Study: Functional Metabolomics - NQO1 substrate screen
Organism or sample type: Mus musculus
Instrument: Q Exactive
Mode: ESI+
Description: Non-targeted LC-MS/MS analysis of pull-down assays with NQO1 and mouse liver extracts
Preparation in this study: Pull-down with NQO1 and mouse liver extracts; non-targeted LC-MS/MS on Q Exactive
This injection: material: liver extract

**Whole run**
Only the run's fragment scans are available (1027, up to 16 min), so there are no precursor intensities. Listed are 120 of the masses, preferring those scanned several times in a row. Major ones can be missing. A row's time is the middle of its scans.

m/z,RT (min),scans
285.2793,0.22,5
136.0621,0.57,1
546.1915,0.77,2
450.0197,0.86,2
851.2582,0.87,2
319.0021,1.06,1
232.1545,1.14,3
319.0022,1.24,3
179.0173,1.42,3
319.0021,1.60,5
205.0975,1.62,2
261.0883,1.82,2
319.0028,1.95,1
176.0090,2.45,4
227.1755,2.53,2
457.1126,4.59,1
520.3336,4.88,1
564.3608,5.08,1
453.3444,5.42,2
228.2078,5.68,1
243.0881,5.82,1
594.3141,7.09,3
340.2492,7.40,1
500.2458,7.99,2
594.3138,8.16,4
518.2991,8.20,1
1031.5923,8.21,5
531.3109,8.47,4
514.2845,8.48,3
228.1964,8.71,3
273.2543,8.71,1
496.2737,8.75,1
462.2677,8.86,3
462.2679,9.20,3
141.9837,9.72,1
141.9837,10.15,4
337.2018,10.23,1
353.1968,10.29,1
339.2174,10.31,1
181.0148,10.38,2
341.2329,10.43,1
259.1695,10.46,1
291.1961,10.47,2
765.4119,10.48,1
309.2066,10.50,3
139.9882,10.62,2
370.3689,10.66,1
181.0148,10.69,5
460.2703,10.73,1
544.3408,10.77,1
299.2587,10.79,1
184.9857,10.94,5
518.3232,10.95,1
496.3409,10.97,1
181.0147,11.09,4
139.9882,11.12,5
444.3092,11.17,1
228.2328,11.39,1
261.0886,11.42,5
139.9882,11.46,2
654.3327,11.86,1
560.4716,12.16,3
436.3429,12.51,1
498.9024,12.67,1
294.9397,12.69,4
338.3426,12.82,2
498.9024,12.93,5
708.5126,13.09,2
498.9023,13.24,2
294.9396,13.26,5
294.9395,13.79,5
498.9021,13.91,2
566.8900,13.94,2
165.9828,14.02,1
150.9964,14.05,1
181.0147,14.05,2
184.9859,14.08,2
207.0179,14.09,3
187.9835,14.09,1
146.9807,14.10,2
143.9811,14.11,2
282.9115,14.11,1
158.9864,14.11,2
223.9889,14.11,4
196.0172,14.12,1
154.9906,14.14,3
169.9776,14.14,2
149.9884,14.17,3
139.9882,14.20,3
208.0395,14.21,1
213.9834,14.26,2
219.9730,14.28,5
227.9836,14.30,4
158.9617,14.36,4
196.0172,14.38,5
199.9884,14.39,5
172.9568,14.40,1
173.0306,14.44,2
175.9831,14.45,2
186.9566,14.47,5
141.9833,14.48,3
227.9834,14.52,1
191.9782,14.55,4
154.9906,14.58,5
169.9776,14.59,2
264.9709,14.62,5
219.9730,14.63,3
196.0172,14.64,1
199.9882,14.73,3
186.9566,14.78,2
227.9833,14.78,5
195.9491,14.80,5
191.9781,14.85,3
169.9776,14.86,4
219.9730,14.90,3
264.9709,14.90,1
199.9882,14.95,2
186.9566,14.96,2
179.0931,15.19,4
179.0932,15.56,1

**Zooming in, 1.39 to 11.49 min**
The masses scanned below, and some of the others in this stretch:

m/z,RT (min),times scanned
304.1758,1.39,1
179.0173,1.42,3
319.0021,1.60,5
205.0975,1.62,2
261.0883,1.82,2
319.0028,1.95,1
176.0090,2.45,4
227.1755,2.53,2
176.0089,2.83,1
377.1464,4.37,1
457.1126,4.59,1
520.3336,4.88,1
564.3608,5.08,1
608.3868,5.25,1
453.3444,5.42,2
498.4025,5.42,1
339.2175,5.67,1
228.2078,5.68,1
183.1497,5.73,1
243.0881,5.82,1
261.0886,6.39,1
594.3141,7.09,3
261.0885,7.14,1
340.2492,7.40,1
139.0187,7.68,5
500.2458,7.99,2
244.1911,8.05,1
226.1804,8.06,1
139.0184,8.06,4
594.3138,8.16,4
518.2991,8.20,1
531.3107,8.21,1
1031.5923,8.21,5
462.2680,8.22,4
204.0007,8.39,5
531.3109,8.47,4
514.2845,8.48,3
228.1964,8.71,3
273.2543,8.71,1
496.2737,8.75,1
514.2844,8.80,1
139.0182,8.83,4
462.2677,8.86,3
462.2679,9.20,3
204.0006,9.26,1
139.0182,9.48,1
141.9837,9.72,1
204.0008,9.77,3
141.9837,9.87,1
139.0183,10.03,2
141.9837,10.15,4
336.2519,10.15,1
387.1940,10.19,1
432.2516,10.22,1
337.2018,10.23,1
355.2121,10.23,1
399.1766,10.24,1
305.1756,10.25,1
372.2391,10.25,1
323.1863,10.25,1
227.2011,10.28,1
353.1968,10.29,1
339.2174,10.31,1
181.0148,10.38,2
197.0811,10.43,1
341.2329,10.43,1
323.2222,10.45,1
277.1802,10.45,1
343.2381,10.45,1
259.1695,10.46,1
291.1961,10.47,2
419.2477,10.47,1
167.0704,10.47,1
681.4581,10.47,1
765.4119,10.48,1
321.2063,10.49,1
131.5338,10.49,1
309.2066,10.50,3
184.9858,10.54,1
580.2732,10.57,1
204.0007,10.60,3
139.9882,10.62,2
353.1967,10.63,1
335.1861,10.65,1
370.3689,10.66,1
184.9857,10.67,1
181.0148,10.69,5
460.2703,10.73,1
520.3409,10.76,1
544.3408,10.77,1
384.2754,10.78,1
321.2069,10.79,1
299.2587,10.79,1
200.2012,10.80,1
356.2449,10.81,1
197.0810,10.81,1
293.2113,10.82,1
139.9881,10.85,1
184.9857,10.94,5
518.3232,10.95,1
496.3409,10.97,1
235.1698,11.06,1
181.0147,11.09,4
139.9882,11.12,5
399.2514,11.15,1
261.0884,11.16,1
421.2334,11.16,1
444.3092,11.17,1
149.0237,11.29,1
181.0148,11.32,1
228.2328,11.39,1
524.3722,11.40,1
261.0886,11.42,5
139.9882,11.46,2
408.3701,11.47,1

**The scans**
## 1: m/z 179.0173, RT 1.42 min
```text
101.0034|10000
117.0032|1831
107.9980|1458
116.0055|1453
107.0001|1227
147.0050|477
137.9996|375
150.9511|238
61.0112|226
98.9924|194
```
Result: Composition C4H12NaO2S2+; not identified further. This ion alone may not settle the call.
Annotated peaks: 101.0034 = C2H6NaOS+

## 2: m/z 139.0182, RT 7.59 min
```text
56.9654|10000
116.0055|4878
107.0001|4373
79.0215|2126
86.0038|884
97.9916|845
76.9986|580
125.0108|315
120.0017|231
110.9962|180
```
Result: Reads as calcium adduct ion (CaC4H7N2O+).

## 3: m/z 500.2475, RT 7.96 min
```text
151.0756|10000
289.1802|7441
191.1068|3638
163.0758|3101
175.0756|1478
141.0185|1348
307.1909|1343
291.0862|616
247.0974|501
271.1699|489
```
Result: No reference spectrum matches. Tentative formulas, best first: C28H38NO5S+ 0.41.

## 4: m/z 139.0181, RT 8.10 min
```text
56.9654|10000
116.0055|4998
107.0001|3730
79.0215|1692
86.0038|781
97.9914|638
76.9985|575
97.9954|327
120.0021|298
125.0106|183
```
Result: Reads as calcium adduct ion (CaC4H7N2O+).

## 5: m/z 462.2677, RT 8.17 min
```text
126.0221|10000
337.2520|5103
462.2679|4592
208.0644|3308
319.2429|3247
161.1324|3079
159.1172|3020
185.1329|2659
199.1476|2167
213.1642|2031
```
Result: Tentative composition C26H40NO4S+. Possibly formed in the source.
Annotated peaks: 126.0221 = C2H8NO3S+ | 159.1172 = C12H15+ | 161.1324 = C12H17+ | 185.1329 = C14H17+ | 199.1476 = C15H19+ | 208.0644 = C7H14NO4S+ | 213.1642 = C16H21+ | 319.2429 = C24H31+ | 462.2679 = C26H40NO4S+ (precursor)

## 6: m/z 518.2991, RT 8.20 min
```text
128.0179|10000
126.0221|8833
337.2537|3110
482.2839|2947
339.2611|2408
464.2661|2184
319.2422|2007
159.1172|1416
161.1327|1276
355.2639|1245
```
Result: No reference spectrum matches. Formula: undetermined. Mass differences fit 3 H2O to 464.2661.

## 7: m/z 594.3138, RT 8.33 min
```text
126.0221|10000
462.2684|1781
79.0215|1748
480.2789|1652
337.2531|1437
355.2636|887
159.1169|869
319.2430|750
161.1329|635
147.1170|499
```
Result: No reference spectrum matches. Formula: undetermined.

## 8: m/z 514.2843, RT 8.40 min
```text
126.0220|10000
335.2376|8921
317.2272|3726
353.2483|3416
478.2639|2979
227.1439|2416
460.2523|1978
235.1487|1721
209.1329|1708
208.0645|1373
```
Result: Tentatively 7-oxo-taurodeoxycholate, CC(CCC(=O)NCCS(=O)(=O)O)C1CCC2C3C(=O)CC4CC(O)CCC4(C)C3CC(O)C12C (C26H43NO7S, [M+H]+). Likely class: Steroids and steroid derivatives.
Structure candidates for C26H43NO7S [M+H]+, most likely first: 53% 7-oxo-taurodeoxycholate, CC(CCC(=O)NCCS(=O)(=O)O)C1CCC2C3C(=O)CC4CC(O)CCC4(C)C3CC(O)C12C | 47% not listed
Annotated peaks: 126.0220 = C2H8NO3S+ | 208.0645 = C7H14NO4S+ | 209.1329 = C16H17+ | 227.1439 = C16H19O+ | 235.1487 = C18H19+ | 317.2272 = C24H29+ | 335.2376 = C24H31O+ | 353.2483 = C24H33O2+ | 460.2523 = C26H38NO4S+ | 478.2639 = C26H40NO5S+

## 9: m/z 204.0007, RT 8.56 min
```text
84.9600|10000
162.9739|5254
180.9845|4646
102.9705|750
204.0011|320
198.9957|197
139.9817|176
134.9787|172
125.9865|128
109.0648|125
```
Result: Reads as inorganic or metal-containing ion.

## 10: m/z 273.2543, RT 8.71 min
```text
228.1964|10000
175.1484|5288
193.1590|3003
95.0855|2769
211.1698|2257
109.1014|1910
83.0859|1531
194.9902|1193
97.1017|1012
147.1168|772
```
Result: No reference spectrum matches. Tentative formulas, best first: C15H33N2O2+ 0.28. Mass differences fit C2H7N to 228.1964.

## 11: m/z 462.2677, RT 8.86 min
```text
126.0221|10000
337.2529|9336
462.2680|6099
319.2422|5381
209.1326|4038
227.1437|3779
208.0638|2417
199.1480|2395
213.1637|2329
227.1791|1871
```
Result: Tentative composition C26H40NO4S+.
Annotated peaks: 126.0221 = C2H8NO3S+ | 199.1480 = C15H19+ | 208.0638 = C7H14NO4S+ | 209.1326 = C16H17+ | 213.1637 = C16H21+ | 227.1437 = C16H19O+ | 227.1791 = C17H23+ | 319.2422 = C24H31+ | 337.2529 = C24H33O+ | 462.2680 = C26H40NO4S+ (precursor)

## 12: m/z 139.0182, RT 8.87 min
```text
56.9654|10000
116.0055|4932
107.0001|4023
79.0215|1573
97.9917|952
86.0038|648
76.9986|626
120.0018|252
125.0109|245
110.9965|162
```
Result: Reads as calcium adduct ion (CaC4H7N2O+).

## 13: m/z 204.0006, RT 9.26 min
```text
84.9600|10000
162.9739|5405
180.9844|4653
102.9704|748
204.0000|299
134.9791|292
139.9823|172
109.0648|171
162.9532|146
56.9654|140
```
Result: Reads as inorganic or metal-containing ion.

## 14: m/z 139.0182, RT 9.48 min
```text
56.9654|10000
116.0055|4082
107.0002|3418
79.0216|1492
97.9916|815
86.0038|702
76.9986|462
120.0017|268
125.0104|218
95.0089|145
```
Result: Reads as calcium adduct ion (CaC4H7N2O+).

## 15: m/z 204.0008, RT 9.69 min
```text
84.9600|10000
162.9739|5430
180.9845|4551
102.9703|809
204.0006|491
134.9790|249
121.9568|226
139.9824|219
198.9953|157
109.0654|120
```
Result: Reads as inorganic or metal-containing ion.

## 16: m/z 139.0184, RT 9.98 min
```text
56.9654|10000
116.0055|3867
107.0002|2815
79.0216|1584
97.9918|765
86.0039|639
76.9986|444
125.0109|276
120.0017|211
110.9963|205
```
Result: Reads as calcium adduct ion (CaC4H7N2O+).

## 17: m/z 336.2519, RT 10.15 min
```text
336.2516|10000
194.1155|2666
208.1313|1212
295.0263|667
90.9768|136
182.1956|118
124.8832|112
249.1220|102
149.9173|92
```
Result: Likely formula C18H35NO3 ([M+Na]+, ion C18H35NNaO3+). Likely class: Carboxylic acids and derivatives. A better scan would help confirm this.
Structure candidates for C18H35NO3 [M+Na]+, most likely first: 22% N-palmitoylglycine, CCCCCCCCCCCCCCCC(=O)NCC(=O)O | 3% 9-(nonanoylamino)nonanoic Acid, CCCCCCCCC(=O)NCCCCCCCCC(=O)O | 75% not listed
Annotated peaks: 194.1155 = C9H17NNaO2+ | 208.1313 = C10H19NNaO2+ | 336.2516 = C18H35NNaO3+ (precursor)

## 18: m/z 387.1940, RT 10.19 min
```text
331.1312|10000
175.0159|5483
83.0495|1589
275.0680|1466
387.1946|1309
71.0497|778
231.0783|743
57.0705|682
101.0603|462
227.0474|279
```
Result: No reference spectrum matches. Tentative formulas, best first: C19H32O6P+ 0.53. Top candidate: [M+H]+ of C19H31O6P. If C19H32O6P+: peaks explained: 331.1312 C15H24O6P+, 275.0680 C11H16O6P+, 231.0783 C10H16O4P+, 175.0159 C6H8O4P+, 101.0603 C5H9O2+, 83.0495 C5H7O+, 71.0497 C4H7O+, 57.0705 C4H9+. Mass differences fit C4H8 to 331.1312.

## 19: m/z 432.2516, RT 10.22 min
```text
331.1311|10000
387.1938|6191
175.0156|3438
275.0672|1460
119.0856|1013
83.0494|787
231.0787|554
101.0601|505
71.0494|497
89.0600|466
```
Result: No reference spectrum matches. Formula: undetermined. Mass differences fit C2H7N to 387.1938.

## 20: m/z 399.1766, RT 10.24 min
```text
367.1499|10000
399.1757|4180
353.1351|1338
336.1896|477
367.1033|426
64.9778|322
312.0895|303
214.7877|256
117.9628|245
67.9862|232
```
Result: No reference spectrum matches. Tentative formulas, best first: C18H27N2O8+ 0.16. Mass differences fit CH4O to 367.1499, C2H6O to 353.1351.

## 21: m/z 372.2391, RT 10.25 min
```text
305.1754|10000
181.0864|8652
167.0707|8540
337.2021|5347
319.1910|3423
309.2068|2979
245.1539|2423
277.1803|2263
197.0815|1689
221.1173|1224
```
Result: Likely formula C19H30O6 ([M+NH4]+, ion C19H34NO6+).
Structure candidates for C19H30O6 [M+NH4]+, most likely first: 11% COc1c(O)c(C)c(CCCCCCCCCC(=O)O)c(O)c1OC (in silico) | 89% not listed
Annotated peaks: 167.0707 = C9H11O3+ | 181.0864 = C10H13O3+ | 197.0815 = C10H13O4+ | 245.1539 = C16H21O2+ | 277.1803 = C17H25O3+ | 305.1754 = C18H25O4+ | 309.2068 = C18H29O4+ | 319.1910 = C19H27O4+ | 337.2021 = C19H29O5+

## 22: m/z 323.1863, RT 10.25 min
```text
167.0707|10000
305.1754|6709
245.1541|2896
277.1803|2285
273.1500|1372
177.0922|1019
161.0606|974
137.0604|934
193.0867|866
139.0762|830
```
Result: Likely formula C18H26O5 ([M+H]+, ion C18H27O5+).
Structure candidates for C18H26O5 [M+H]+, most likely first: 11% COC1=CC(=O)C(C)=C(CCCCCCCCCC(=O)O)C1=O (in silico) | 89% not listed
Annotated peaks: 137.0604 = C8H9O2+ | 139.0762 = C8H11O2+ | 161.0606 = C10H9O2+ | 167.0707 = C9H11O3+ | 177.0922 = C11H13O2+ | 193.0867 = C11H13O3+ | 245.1541 = C16H21O2+ | 273.1500 = C17H21O3+ | 277.1803 = C17H25O3+ | 305.1754 = C18H25O4+

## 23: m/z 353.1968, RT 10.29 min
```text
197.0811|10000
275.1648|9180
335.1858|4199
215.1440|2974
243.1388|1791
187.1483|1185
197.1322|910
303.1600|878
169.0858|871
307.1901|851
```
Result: Likely COC1=C(OC)C(=O)C(CCCCCCCCCC(=O)O)=C(C)C1=O (C19H28O6, [M+H]+).
Structure candidates for C19H28O6 [M+H]+, most likely first: 77% COC1=C(OC)C(=O)C(CCCCCCCCCC(=O)O)=C(C)C1=O | 23% not listed
Annotated peaks: 169.0858 = C9H13O3+ | 187.1483 = C14H19+ | 197.0811 = C10H13O4+ from *CC1=C(C)C(=O)C(OC)=C(OC)C1=O | 215.1440 = C15H19O+ | 243.1388 = C16H19O2+ | 275.1648 = C17H23O3+ | 303.1600 = C18H23O4+ | 307.1901 = C18H27O4+ | 335.1858 = C19H27O5+

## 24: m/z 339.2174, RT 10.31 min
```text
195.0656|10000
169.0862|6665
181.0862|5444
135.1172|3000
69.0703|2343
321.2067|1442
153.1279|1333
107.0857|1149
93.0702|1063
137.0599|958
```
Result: Composition C19H31O5+; not identified further.
Annotated peaks: 69.0703 = C5H9+ | 93.0702 = C7H9+ | 107.0857 = C8H11+ | 135.1172 = C10H15+ | 137.0599 = C8H9O2+ | 153.1279 = C10H17O+ | 169.0862 = C9H13O3+ | 181.0862 = C10H13O3+ | 195.0656 = C10H11O4+ | 321.2067 = C19H29O4+

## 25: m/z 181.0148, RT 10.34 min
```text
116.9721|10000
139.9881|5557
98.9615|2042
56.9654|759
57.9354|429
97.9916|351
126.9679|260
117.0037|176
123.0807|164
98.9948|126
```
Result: Reads as inorganic or metal-containing ion.

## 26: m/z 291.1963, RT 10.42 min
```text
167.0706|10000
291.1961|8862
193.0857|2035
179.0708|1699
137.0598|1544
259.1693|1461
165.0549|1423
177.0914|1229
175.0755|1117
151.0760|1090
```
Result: Composition C18H27O3+; not identified further.
Annotated peaks: 137.0598 = C8H9O2+ | 151.0760 = C9H11O2+ | 165.0549 = C9H9O3+ | 167.0706 = C9H11O3+ | 175.0755 = C11H11O2+ | 177.0914 = C11H13O2+ | 179.0708 = C10H11O3+ | 193.0857 = C11H13O3+ | 259.1693 = C17H23O2+ | 291.1961 = C18H27O3+ (precursor)

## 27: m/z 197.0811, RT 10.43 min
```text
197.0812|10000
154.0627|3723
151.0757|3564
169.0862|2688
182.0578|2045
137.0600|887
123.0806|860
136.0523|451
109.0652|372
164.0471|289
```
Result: Composition C10H13O4+; not identified further.
Annotated peaks: 109.0652 = C7H9O+ | 123.0806 = C8H11O+ | 136.0523 = C8H8O2+• | 137.0600 = C8H9O2+ | 151.0757 = C9H11O2+ | 154.0627 = C8H10O3+• | 169.0862 = C9H13O3+ | 182.0578 = C9H10O4+• | 197.0812 = C10H13O4+ (precursor)

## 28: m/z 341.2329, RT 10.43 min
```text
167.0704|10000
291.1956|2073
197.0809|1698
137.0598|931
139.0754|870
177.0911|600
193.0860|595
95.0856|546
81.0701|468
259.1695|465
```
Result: Likely formula C19H32O5 ([M+H]+, ion C19H33O5+).
Structure candidates for C19H32O5 [M+H]+, most likely first: 23% COc1c(O)c(C)c(CCCCCCCCCCO)c(O)c1OC | 6% COC1C(=O)C(C)=CC(=O)C1(CCCCCCCCCCO)OC | 4% COc1cc(O)c(OC)c(CCCCCCCCCCCO)c1O (in silico) | 67% not listed
Annotated peaks: 81.0701 = C6H9+ | 95.0856 = C7H11+ | 137.0598 = C8H9O2+ | 139.0754 = C8H11O2+ | 167.0704 = C9H11O3+ | 177.0911 = C11H13O2+ | 197.0809 = C10H13O4+ | 259.1695 = C17H23O2+ | 291.1956 = C18H27O3+

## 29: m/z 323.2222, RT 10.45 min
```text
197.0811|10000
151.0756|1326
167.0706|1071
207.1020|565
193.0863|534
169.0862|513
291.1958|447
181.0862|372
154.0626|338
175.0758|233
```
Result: decylubiquinone, CCCCCCCCCCC1=C(C)C(=O)C(OC)=C(OC)C1=O or a close isomer (C19H30O4, [M+H]+). Likely class: Prenol lipids.
Annotated peaks: 151.0756 = C9H11O2+ | 167.0706 = C9H11O3+ | 169.0862 = C9H13O3+ | 193.0863 = C11H13O3+ | 197.0811 = C10H13O4+ | 207.1020 = C12H15O3+ | 291.1958 = C18H27O3+

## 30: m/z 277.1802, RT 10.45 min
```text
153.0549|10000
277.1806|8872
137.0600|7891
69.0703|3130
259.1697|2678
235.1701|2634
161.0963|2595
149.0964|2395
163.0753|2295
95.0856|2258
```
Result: Composition C17H25O3+; not identified further.
Annotated peaks: 69.0703 = C5H9+ | 95.0856 = C7H11+ | 137.0600 = C8H9O2+ | 149.0964 = C10H13O+ | 153.0549 = C8H9O3+ | 161.0963 = C11H13O+ | 163.0753 = C10H11O2+ | 235.1701 = C15H23O2+ | 259.1697 = C17H23O2+ | 277.1806 = C17H25O3+ (precursor)

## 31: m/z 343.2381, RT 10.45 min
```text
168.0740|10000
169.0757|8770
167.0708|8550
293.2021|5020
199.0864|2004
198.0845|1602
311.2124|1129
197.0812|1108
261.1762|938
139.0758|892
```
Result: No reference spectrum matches. Formula: undetermined. Mass differences fit CH4O to 311.2124.

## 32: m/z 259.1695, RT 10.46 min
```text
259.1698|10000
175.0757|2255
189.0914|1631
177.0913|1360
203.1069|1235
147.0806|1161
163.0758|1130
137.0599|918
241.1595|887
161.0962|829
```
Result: Composition C17H23O2+; not identified further.
Annotated peaks: 137.0599 = C8H9O2+ | 147.0806 = C10H11O+ | 161.0962 = C11H13O+ | 163.0758 = C10H11O2+ | 175.0757 = C11H11O2+ | 177.0913 = C11H13O2+ | 189.0914 = C12H13O2+ | 203.1069 = C13H15O2+ | 241.1595 = C17H21O+ | 259.1698 = C17H23O2+ (precursor)

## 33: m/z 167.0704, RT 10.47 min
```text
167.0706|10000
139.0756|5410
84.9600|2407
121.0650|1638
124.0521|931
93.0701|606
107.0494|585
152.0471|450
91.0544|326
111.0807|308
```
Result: Composition C9H11O3+; not identified further.
Annotated peaks: 91.0544 = C7H7+ | 93.0701 = C7H9+ | 107.0494 = C7H7O+ | 111.0807 = C7H11O+ | 121.0650 = C8H9O+ | 124.0521 = C7H8O2+• | 139.0756 = C8H11O2+ | 167.0706 = C9H11O3+ (precursor)

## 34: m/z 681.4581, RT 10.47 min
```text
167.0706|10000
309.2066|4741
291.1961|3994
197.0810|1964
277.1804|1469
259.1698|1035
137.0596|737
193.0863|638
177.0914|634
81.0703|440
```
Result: Elutes with scan 28, and together they fit one molecule, C19H32O5, as [M+H]+ there and [2M+H]+ here. So this ion is probably C38H65O10+.
Structure candidates for C19H32O5 [2M+H]+, most likely first: 23% COc1c(O)c(C)c(CCCCCCCCCCO)c(O)c1OC | 8% COC1C(=O)C(C)=CC(=O)C1(CCCCCCCCCCO)OC | 5% COC1(OC)CC(=O)C(CCCCCCCCCCO)=C(C)C1=O | 64% not listed
Annotated peaks: 81.0703 = C6H9+ | 137.0596 = C8H9O2+ | 167.0706 = C9H11O3+ | 177.0914 = C11H13O2+ | 193.0863 = C11H13O3+ | 197.0810 = C10H13O4+ | 259.1698 = C17H23O2+ | 277.1804 = C17H25O3+ | 291.1961 = C18H27O3+ | 309.2066 = C18H29O4+

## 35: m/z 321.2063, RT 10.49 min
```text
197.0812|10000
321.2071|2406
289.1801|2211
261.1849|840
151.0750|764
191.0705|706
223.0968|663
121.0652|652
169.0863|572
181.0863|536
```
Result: Composition C19H29O4+; not identified further.
Annotated peaks: 121.0652 = C8H9O+ | 151.0750 = C9H11O2+ | 169.0863 = C9H13O3+ | 181.0863 = C10H13O3+ | 191.0705 = C11H11O3+ | 197.0812 = C10H13O4+ | 223.0968 = C12H15O4+ | 261.1849 = C17H25O2+ | 289.1801 = C18H25O3+ | 321.2071 = C19H29O4+ (precursor)

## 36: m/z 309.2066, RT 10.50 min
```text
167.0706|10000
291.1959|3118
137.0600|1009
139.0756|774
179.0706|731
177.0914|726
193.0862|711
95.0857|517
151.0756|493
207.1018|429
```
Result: Tentative composition C18H29O4+.
Annotated peaks: 95.0857 = C7H11+ | 137.0600 = C8H9O2+ | 139.0756 = C8H11O2+ | 151.0756 = C9H11O2+ | 167.0706 = C9H11O3+ | 177.0914 = C11H13O2+ | 179.0706 = C10H11O3+ | 193.0862 = C11H13O3+ | 207.1018 = C12H15O3+ | 291.1959 = C18H27O3+

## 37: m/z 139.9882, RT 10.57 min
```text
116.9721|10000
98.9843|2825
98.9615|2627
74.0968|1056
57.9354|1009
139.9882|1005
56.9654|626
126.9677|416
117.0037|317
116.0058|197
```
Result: Reads as inorganic or metal-containing ion.

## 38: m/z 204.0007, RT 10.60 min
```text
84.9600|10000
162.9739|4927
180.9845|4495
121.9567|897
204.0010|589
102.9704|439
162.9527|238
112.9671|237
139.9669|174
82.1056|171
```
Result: Reads as inorganic or metal-containing ion.

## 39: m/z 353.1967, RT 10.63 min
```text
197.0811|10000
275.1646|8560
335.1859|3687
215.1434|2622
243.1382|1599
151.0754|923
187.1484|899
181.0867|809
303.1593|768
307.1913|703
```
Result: Likely COC1=C(OC)C(=O)C(CCCCCCCCCC(=O)O)=C(C)C1=O (C19H28O6, [M+H]+).
Structure candidates for C19H28O6 [M+H]+, most likely first: 77% COC1=C(OC)C(=O)C(CCCCCCCCCC(=O)O)=C(C)C1=O | 23% not listed
Annotated peaks: 151.0754 = C9H11O2+ | 181.0867 = C10H13O3+ | 187.1484 = C14H19+ | 197.0811 = C10H13O4+ from *CC1=C(C)C(=O)C(OC)=C(OC)C1=O | 215.1434 = C15H19O+ | 243.1382 = C16H19O2+ | 275.1646 = C17H23O3+ | 303.1593 = C18H23O4+ | 307.1913 = C18H27O4+ | 335.1859 = C19H27O5+

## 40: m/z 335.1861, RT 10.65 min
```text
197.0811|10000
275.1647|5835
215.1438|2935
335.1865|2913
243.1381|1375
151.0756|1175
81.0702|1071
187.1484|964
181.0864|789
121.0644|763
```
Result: Elutes with scan 39, and the two masses fit one molecule, C19H28O6, as [M+H]+ there and [M+H-H2O]+ here. That would make the ion C19H27O5+.
Annotated peaks: 81.0702 = C6H9+ | 121.0644 = C8H9O+ | 151.0756 = C9H11O2+ | 181.0864 = C10H13O3+ | 187.1484 = C14H19+ | 197.0811 = C10H13O4+ | 215.1438 = C15H19O+ | 243.1381 = C16H19O2+ | 275.1647 = C17H23O3+ | 335.1865 = C19H27O5+ (precursor)

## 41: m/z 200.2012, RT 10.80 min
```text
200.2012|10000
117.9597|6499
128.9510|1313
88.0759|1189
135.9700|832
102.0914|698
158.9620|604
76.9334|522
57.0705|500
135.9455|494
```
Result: Composition C12H26NO+; not identified further.

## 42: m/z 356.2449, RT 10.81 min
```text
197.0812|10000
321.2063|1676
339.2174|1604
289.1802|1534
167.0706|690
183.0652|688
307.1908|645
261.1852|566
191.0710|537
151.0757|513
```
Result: Tentatively idebenone, COC1=C(OC)C(=O)C(CCCCCCCCCCO)=C(C)C1=O or a related isomer (C19H30O5, [M+NH4]+).
Annotated peaks: 151.0757 = C9H11O2+ | 167.0706 = C9H11O3+ | 183.0652 = C9H11O4+ | 191.0710 = C11H11O3+ | 197.0812 = C10H13O4+ | 261.1852 = C17H25O2+ | 289.1802 = C18H25O3+ | 307.1908 = C18H27O4+ | 321.2063 = C19H29O4+ | 339.2174 = C19H31O5+

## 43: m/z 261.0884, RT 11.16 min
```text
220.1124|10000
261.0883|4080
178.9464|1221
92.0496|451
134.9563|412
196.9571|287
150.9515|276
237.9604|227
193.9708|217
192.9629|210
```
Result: Reads as inorganic or metal-containing ion. A better scan would help confirm this.

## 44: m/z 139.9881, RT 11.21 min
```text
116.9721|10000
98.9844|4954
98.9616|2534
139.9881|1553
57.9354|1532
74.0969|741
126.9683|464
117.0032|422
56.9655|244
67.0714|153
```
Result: Reads as inorganic or metal-containing ion.

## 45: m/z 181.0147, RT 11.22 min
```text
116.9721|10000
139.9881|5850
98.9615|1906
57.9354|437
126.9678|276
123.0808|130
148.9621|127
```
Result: Reads as inorganic or metal-containing ion.

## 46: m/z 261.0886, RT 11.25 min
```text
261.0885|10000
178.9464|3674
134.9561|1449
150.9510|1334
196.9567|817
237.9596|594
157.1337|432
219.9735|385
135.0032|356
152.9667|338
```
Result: Reads as inorganic or metal-containing ion.

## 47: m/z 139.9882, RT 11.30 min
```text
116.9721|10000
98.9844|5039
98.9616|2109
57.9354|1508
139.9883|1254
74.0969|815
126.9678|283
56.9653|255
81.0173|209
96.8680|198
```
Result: Reads as inorganic or metal-containing ion.

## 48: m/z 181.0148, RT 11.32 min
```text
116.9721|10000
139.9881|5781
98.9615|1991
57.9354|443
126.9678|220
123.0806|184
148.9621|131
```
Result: Reads as inorganic or metal-containing ion.

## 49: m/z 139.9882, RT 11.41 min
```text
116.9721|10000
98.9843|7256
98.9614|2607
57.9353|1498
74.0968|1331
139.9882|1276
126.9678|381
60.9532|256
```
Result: Reads as inorganic or metal-containing ion.

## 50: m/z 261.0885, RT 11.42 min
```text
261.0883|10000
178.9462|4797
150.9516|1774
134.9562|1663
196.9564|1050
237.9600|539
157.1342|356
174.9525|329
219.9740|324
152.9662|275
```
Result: Reads as inorganic or metal-containing ion.

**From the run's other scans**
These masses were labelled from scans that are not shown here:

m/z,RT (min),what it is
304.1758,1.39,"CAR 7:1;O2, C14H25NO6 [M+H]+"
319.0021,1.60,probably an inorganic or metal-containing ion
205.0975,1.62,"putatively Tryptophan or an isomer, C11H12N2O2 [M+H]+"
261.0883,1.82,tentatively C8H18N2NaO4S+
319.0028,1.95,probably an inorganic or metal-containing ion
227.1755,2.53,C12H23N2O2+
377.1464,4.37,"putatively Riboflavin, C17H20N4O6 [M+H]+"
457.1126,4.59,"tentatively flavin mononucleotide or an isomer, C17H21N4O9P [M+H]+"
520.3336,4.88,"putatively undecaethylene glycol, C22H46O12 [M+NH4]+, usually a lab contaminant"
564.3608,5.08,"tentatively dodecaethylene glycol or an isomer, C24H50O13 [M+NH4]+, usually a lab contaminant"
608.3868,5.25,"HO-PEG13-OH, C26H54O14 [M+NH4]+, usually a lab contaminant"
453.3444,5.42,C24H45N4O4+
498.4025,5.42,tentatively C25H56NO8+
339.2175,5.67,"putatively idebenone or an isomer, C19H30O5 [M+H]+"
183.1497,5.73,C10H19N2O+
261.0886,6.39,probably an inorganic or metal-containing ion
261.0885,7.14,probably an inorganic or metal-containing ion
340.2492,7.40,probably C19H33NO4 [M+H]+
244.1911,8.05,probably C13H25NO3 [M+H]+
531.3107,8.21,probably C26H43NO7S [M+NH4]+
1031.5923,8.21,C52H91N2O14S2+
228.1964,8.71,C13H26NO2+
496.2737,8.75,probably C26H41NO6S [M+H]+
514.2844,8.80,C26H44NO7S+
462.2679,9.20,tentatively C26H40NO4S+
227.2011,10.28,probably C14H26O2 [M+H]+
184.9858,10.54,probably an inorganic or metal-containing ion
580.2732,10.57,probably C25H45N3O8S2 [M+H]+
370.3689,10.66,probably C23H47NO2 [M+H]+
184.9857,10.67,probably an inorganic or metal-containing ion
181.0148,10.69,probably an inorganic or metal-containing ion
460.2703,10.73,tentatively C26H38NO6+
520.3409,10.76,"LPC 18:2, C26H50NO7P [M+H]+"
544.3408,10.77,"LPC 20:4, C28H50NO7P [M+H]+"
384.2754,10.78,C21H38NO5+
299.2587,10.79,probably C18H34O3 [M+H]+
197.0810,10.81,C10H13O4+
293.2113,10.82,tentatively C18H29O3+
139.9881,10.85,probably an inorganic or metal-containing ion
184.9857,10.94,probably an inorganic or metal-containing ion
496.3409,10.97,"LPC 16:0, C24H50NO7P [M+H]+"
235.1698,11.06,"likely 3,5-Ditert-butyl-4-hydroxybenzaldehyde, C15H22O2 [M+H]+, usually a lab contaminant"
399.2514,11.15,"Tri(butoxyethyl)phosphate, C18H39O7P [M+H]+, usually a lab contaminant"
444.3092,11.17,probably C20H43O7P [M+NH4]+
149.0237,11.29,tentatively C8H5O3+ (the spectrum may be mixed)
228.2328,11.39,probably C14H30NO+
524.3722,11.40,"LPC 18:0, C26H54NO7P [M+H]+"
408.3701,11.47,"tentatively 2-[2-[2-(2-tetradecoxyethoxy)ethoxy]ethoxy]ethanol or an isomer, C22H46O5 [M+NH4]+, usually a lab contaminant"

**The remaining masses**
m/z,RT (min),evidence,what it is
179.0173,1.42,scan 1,probably C4H12NaO2S2+
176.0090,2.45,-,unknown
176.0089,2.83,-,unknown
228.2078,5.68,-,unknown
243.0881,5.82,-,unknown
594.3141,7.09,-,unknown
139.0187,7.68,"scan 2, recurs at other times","probably a calcium adduct ion (perhaps background, or a peak's tail)"
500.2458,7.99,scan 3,unknown
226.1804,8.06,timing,probably [M+H-H2O]+ of the molecule that gives 244.1911 (C13H25NO3)
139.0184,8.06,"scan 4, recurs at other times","probably a calcium adduct ion (perhaps background, or a peak's tail)"
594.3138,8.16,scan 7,unknown
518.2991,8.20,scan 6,unknown
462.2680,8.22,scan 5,tentatively C26H40NO4S+
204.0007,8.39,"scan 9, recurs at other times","probably an inorganic or metal-containing ion (perhaps background, or a peak's tail)"
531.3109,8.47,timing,probably [M+NH4]+ of the molecule that gives 514.2845 (tentatively 7-oxo-taurodeoxycholate)
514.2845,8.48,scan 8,"tentatively 7-oxo-taurodeoxycholate, C26H43NO7S [M+H]+"
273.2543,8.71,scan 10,unknown
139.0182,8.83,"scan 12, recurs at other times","probably a calcium adduct ion (perhaps background, or a peak's tail)"
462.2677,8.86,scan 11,tentatively C26H40NO4S+
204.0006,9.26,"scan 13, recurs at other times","probably an inorganic or metal-containing ion (perhaps background, or a peak's tail)"
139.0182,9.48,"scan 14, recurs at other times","probably a calcium adduct ion (perhaps background, or a peak's tail)"
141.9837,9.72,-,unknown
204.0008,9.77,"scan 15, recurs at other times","probably an inorganic or metal-containing ion (perhaps background, or a peak's tail)"
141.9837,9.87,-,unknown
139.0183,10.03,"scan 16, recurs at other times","probably a calcium adduct ion (perhaps background, or a peak's tail)"
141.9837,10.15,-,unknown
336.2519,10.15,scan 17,probably C18H35NO3 [M+Na]+
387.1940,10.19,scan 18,unknown
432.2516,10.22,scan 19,unknown
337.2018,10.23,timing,probably [M+H-H2O]+ of the molecule that gives 372.2391 (C19H30O6)
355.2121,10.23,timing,probably [M+H]+ of the molecule that gives 372.2391 (C19H30O6)
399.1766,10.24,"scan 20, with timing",probably [M+2Na-H]+ of the molecule that gives 372.2391 (C19H30O6)
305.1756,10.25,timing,probably [M+H-H2O]+ of the molecule that gives 323.1863 (C18H26O5)
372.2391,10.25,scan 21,probably C19H30O6 [M+NH4]+
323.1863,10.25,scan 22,probably C18H26O5 [M+H]+
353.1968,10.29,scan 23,"likely COC1=C(OC)C(=O)C(CCCCCCCCCC(=O)O)=C(C)C1=O, C19H28O6 [M+H]+"
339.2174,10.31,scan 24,C19H31O5+
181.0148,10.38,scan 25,probably an inorganic or metal-containing ion
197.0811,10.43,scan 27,C10H13O4+
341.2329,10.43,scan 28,probably C19H32O5 [M+H]+
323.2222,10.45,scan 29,"decylubiquinone or an isomer, C19H30O4 [M+H]+"
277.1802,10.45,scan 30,C17H25O3+
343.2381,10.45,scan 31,unknown
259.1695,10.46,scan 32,C17H23O2+
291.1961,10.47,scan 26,C18H27O3+
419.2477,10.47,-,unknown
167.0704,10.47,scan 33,C9H11O3+
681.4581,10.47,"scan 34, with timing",probably [2M+H]+ of the molecule that gives 341.2329 (C19H32O5)
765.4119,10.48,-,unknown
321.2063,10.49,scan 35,C19H29O4+
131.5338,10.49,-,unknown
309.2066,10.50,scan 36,tentatively C18H29O4+
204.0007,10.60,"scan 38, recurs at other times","probably an inorganic or metal-containing ion (perhaps background, or a peak's tail)"
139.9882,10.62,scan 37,probably an inorganic or metal-containing ion
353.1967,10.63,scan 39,"likely COC1=C(OC)C(=O)C(CCCCCCCCCC(=O)O)=C(C)C1=O, C19H28O6 [M+H]+"
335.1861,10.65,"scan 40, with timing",probably [M+H-H2O]+ of the molecule that gives 353.1967 (likely COC1=C(OC)C(=O)C(CCCCCCCCCC(=O)O)=C(C)C1=O)
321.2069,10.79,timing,probably [M+H-H2O]+ of the molecule that gives 356.2449 (tentatively idebenone or an isomer)
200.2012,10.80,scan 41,probably C12H26NO+
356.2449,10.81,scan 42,"tentatively idebenone or an isomer, C19H30O5 [M+NH4]+"
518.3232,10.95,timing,probably [M+Na]+ of the molecule that gives 496.3409 (LPC 16:0)
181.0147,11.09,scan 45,probably an inorganic or metal-containing ion
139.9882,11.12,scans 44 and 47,probably an inorganic or metal-containing ion
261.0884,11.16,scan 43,probably an inorganic or metal-containing ion
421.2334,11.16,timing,"probably [M+Na]+ of the molecule that gives 399.2514 (Tri(butoxyethyl)phosphate), usually a lab contaminant"
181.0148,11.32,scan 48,probably an inorganic or metal-containing ion
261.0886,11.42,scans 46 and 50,probably an inorganic or metal-containing ion
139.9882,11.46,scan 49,probably an inorganic or metal-containing ion

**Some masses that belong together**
- At 8.05 min, 2 masses probably come from one molecule, C13H25NO3: 244.1911 [M+H]+ and 226.1804 [M+H-H2O]+.
- At 8.48 min, 2 masses probably come from one molecule, tentatively 7-oxo-taurodeoxycholate (C26H43NO7S): 514.2845 [M+H]+ and 531.3109 [M+NH4]+.
- At 10.25 min, 4 masses probably come from one molecule, C19H30O6: 372.2391 [M+NH4]+, 355.2121 [M+H]+, 337.2018 [M+H-H2O]+ and 399.1766 [M+2Na-H]+.
- At 10.25 min, 2 masses probably come from one molecule, C18H26O5: 323.1863 [M+H]+ and 305.1756 [M+H-H2O]+.
- At 10.43 min, 2 masses probably come from one molecule, C19H32O5: 341.2329 [M+H]+ and 681.4581 [2M+H]+.
- At 10.63 min, 2 masses probably come from one molecule, likely COC1=C(OC)C(=O)C(CCCCCCCCCC(=O)O)=C(C)C1=O (C19H28O6): 353.1967 [M+H]+ and 335.1861 [M+H-H2O]+.
- At 10.81 min, 2 masses probably come from one molecule, tentatively idebenone or an isomer (C19H30O5): 356.2449 [M+NH4]+ and 321.2069 [M+H-H2O]+.
- At 10.97 min, 2 masses probably come from one molecule, LPC 16:0 (C24H50NO7P): 496.3409 [M+H]+ and 518.3232 [M+Na]+.
- At 11.15 min, 2 masses probably come from one molecule, Tri(butoxyethyl)phosphate (C18H39O7P), usually a lab contaminant: 399.2514 [M+H]+ and 421.2334 [M+Na]+.